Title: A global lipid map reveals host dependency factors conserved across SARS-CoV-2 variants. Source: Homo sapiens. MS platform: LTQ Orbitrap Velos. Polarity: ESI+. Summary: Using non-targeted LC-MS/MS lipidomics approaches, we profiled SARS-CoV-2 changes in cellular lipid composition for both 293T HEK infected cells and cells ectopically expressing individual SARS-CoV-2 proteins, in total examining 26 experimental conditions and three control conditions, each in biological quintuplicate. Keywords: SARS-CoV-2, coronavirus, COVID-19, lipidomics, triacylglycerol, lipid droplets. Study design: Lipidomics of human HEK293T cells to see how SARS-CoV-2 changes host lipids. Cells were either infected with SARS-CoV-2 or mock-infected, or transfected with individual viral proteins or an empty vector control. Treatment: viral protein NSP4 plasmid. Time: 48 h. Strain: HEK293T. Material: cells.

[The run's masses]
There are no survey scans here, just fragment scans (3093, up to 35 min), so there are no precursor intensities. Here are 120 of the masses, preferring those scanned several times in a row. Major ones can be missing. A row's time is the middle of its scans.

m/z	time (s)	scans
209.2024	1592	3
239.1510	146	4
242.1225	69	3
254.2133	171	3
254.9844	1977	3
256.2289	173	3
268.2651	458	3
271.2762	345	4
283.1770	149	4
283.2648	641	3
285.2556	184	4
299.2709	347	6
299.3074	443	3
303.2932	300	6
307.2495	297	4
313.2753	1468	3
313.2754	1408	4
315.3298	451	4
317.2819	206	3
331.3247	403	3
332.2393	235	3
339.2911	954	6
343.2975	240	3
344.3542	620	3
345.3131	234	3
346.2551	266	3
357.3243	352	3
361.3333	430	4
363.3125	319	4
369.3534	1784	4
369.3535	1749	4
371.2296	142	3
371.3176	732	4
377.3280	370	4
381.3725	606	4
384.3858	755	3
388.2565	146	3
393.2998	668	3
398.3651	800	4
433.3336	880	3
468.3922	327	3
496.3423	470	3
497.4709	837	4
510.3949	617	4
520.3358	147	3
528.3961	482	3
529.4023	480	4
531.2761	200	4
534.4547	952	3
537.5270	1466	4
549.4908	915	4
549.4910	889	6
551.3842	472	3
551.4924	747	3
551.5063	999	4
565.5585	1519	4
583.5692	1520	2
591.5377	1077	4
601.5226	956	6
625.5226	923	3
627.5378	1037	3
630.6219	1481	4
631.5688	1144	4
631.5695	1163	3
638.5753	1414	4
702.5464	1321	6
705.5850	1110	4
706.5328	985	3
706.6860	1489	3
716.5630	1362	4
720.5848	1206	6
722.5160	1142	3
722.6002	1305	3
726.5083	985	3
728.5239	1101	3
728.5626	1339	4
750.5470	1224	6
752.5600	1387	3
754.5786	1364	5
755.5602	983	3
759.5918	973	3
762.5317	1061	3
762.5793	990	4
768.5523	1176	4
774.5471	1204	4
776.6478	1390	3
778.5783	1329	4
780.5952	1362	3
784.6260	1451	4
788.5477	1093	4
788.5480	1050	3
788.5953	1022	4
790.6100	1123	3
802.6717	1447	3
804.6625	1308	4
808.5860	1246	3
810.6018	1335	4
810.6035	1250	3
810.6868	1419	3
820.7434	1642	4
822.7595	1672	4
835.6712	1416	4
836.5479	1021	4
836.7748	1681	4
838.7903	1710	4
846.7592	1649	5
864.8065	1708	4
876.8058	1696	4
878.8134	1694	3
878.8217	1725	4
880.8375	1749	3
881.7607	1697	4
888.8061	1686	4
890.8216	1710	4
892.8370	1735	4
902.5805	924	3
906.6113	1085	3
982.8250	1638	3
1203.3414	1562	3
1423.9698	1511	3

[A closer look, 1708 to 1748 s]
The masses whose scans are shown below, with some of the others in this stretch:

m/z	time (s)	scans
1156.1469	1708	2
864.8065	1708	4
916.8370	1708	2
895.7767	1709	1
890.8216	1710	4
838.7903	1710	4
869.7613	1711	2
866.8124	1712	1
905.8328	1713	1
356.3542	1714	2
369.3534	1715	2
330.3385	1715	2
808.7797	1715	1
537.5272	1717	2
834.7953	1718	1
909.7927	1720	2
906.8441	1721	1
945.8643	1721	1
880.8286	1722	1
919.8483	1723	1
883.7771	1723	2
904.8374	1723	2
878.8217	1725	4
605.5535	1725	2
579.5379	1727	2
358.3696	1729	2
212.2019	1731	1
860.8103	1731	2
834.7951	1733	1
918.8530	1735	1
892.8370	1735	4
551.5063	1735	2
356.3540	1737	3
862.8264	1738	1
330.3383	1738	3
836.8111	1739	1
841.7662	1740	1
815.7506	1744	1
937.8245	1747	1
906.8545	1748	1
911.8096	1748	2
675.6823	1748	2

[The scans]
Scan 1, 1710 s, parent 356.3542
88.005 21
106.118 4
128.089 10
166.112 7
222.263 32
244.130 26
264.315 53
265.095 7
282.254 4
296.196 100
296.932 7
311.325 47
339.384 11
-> Composition C22H46NO2+; not identified further. Much of the strong signal is not assigned to this ion.

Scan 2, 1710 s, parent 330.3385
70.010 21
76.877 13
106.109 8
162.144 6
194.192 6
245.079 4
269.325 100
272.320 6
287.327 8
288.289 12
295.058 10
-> Best ion formula, uncertain: C20H44NO2+. Much of the strong signal is not assigned to this ion.

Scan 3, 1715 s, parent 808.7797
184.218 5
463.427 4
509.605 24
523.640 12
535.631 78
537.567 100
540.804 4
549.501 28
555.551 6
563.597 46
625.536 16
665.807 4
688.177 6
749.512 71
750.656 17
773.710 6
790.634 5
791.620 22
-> Best ion formula, uncertain: C51H102NO5+. This scan alone may not settle the call.

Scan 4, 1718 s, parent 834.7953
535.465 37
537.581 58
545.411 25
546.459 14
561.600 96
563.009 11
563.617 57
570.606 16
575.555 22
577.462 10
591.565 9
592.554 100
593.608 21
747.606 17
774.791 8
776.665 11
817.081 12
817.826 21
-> Best ion formula, uncertain: C53H104NO5+.

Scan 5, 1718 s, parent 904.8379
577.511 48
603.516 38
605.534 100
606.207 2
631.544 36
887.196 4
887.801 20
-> Best ion formula, uncertain: C57H110NO6+.

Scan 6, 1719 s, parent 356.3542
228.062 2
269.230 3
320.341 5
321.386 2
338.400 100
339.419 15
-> Composition C22H46NO2+; not identified further. Much of the strong signal is not assigned to this ion.

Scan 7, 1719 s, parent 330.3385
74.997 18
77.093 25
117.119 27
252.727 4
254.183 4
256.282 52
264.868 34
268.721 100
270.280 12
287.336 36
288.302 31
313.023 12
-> Composition C20H44NO2+; not identified further. Much of the strong signal is not assigned to this ion.

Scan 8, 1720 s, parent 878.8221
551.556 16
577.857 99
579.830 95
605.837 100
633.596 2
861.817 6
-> Best ion formula, uncertain: C55H108NO6+. This scan alone may not settle the call. Much of the strong signal is not assigned to this ion.

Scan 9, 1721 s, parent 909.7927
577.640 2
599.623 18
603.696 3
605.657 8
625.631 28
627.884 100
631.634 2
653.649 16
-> Composition C57H106NaO6+; not identified further. This scan alone may not settle the call.

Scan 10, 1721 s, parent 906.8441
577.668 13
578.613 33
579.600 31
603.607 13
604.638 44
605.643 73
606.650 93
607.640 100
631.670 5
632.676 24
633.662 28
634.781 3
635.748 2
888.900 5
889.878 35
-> Best ion formula, uncertain: C57H110NO6+. What was isolated is the M+2 isotope of that ion.

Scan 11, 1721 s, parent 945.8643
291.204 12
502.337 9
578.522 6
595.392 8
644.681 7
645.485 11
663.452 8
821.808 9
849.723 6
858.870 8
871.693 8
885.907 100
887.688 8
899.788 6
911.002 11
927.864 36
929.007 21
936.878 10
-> Best ion formula, uncertain: C59H113N2O6+. This ion alone may not settle the call.

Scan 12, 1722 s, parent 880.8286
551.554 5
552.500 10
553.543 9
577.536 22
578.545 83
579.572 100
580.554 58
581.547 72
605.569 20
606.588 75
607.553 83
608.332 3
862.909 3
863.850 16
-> Best ion formula, uncertain: C55H108NO6+. What was isolated is the M+2 isotope of that ion.

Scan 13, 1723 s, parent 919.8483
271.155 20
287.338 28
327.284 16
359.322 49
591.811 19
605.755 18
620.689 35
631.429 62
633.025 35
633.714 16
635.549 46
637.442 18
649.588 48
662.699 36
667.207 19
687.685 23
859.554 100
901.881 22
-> Best ion formula, uncertain: C57H111N2O6+. This ion alone may not settle the call.

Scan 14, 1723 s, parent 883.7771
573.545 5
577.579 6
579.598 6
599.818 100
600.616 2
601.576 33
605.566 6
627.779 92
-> Composition C55H104NaO6+; not identified further. This scan alone may not settle the call.

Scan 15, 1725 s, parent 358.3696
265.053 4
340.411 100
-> Composition C22H48NO2+; not identified further. Much of the strong signal is not assigned to this ion.

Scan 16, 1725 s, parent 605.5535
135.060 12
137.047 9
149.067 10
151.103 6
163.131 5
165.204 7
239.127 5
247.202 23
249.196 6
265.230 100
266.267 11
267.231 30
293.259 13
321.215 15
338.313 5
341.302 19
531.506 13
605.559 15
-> Composition C39H73O4+; not identified further. This scan alone may not settle the call. Much of the strong signal is not assigned to this ion.

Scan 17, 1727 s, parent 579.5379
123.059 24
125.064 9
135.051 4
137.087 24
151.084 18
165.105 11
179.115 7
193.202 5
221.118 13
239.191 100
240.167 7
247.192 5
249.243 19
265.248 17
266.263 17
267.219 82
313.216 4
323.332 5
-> Composition C37H71O4+; not identified further. This scan alone may not settle the call. Much of the strong signal is not assigned to this ion.

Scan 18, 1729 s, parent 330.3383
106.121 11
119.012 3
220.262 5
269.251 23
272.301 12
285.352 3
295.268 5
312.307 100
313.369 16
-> Best ion formula, uncertain: C20H44NO2+. Much of the strong signal is not assigned to this ion.

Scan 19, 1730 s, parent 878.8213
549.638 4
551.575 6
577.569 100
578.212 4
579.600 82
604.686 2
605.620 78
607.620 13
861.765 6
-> Composition C55H108NO6+; not identified further. This scan alone may not settle the call.

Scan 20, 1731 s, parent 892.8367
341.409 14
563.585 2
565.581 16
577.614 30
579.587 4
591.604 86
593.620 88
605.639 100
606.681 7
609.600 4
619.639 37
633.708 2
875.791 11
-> Best ion formula, uncertain: C56H110NO6+. This scan alone may not settle the call.

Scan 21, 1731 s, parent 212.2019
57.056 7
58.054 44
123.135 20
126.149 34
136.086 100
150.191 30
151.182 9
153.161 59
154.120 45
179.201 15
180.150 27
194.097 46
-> Best ion formula, uncertain: C13H26NO+. Much of the strong signal is not assigned to this ion.

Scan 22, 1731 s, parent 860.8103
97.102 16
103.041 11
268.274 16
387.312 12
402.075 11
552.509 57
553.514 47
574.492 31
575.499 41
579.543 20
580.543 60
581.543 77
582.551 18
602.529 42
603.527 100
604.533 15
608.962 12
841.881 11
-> Best ion formula, uncertain: C55H106NO5+.

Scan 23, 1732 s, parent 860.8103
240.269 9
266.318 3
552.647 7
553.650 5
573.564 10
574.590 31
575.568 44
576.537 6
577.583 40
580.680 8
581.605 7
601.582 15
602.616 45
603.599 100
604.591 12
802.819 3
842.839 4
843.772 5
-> Best ion formula, uncertain: C55H106NO5+. Estimated probability 0.63.
Assigned peaks:
- 240.269 = C16H34N+
- 573.564 = C39H73O2+
- 576.537 = C37H70NO3+
- 581.605 = C42H77+
- 601.582 = C37H77O5+

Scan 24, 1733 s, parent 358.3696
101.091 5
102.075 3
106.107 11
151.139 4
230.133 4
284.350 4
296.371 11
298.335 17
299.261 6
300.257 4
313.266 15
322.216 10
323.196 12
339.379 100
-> Best ion formula, uncertain: C22H48NO2+.

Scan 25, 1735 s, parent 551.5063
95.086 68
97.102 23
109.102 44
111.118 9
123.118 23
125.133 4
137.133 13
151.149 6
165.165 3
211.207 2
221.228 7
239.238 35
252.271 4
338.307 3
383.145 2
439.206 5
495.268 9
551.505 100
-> Composition C35H67O4+; not identified further. Estimated probability 1.00.
Assigned peaks:
- 95.086 = C7H11+
- 97.102 = C7H13+
- 109.102 = C8H13+
- 111.118 = C8H15+
- 123.118 = C9H15+
- 125.133 = C9H17+
- 137.133 = C10H17+
- 151.149 = C11H19+
- 165.165 = C12H21+
- 221.228 = C16H29+
- 239.238 = C16H31O+
- 551.505 = C35H67O4+ (precursor)

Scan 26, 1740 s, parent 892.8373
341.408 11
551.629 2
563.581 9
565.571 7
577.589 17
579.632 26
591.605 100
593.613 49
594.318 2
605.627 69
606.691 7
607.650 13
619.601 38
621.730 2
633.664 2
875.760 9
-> Best ion formula, uncertain: C56H110NO6+. This scan alone may not settle the call.

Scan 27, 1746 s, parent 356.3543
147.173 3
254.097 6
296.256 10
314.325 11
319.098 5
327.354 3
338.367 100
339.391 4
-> Best ion formula, uncertain: C22H46NO2+. Much of the strong signal is not assigned to this ion.

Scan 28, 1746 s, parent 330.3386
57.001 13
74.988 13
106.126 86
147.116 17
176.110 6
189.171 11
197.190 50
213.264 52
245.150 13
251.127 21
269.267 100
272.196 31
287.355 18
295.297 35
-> Best ion formula, uncertain: C20H44NO2+. Much of the strong signal is not assigned to this ion.

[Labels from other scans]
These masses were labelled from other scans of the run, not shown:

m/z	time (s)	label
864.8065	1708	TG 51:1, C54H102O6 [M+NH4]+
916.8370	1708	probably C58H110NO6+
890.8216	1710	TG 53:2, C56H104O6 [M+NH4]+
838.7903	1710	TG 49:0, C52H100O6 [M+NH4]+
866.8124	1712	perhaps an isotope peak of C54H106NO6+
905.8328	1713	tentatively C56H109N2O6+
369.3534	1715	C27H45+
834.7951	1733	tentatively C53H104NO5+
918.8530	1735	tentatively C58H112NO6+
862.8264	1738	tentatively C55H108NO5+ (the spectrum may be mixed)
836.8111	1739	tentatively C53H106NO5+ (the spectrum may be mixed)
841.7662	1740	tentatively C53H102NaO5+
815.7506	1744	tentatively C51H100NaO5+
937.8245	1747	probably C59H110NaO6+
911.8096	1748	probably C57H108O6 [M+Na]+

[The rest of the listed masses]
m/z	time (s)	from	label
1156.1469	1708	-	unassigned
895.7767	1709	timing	probably [M+Na]+ of the molecule that gives 890.8216 (TG 53:2)
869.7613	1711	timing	probably [M+Na]+ of the molecule that gives 864.8065 (TG 51:1)
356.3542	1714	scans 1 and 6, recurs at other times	probably C22H46NO2+ (the spectrum may be mixed) (perhaps background, or a peak's tail)
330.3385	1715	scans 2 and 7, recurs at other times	tentatively C20H44NO2+ (the spectrum may be mixed) (perhaps background, or a peak's tail)
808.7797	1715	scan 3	tentatively C51H102NO5+
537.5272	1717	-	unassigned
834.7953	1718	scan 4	tentatively C53H104NO5+
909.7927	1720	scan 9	probably C57H106NaO6+
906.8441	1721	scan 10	perhaps an isotope peak of C57H110NO6+
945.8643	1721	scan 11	tentatively C59H113N2O6+
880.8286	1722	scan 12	perhaps an isotope peak of C55H108NO6+
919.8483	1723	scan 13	tentatively C57H111N2O6+
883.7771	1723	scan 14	probably C55H104NaO6+
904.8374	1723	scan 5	tentatively C57H110NO6+
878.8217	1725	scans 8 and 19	tentatively C55H108NO6+ (the spectrum may be mixed)
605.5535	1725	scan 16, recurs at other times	probably C39H73O4+ (the spectrum may be mixed) (perhaps background, or a peak's tail)
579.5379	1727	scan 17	probably C37H71O4+ (the spectrum may be mixed)
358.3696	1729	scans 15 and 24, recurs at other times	probably C22H48NO2+ (the spectrum may be mixed) (perhaps background, or a peak's tail)
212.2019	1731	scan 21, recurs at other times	tentatively C13H26NO+ (the spectrum may be mixed) (perhaps background, or a peak's tail)
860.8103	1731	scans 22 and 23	tentatively C55H106NO5+
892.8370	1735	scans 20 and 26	tentatively C56H110NO6+
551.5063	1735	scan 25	C35H67O4+
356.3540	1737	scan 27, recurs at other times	tentatively C22H46NO2+ (the spectrum may be mixed) (perhaps background, or a peak's tail)
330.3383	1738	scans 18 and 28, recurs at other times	tentatively C20H44NO2+ (the spectrum may be mixed) (perhaps background, or a peak's tail)
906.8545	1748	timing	probably [M+NH4]+ of the molecule that gives 911.8096 (C57H108O6)
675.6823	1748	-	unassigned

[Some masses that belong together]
- At 1708 s, 2 masses probably come from one molecule, TG 51:1 (C54H102O6): 864.8065 [M+NH4]+ and 869.7613 [M+Na]+.
- At 1710 s, 2 masses probably come from one molecule, TG 53:2 (C56H104O6): 890.8216 [M+NH4]+ and 895.7767 [M+Na]+.
- At 1748 s, 2 masses probably come from one molecule, C57H108O6: 911.8096 [M+Na]+ and 906.8545 [M+NH4]+.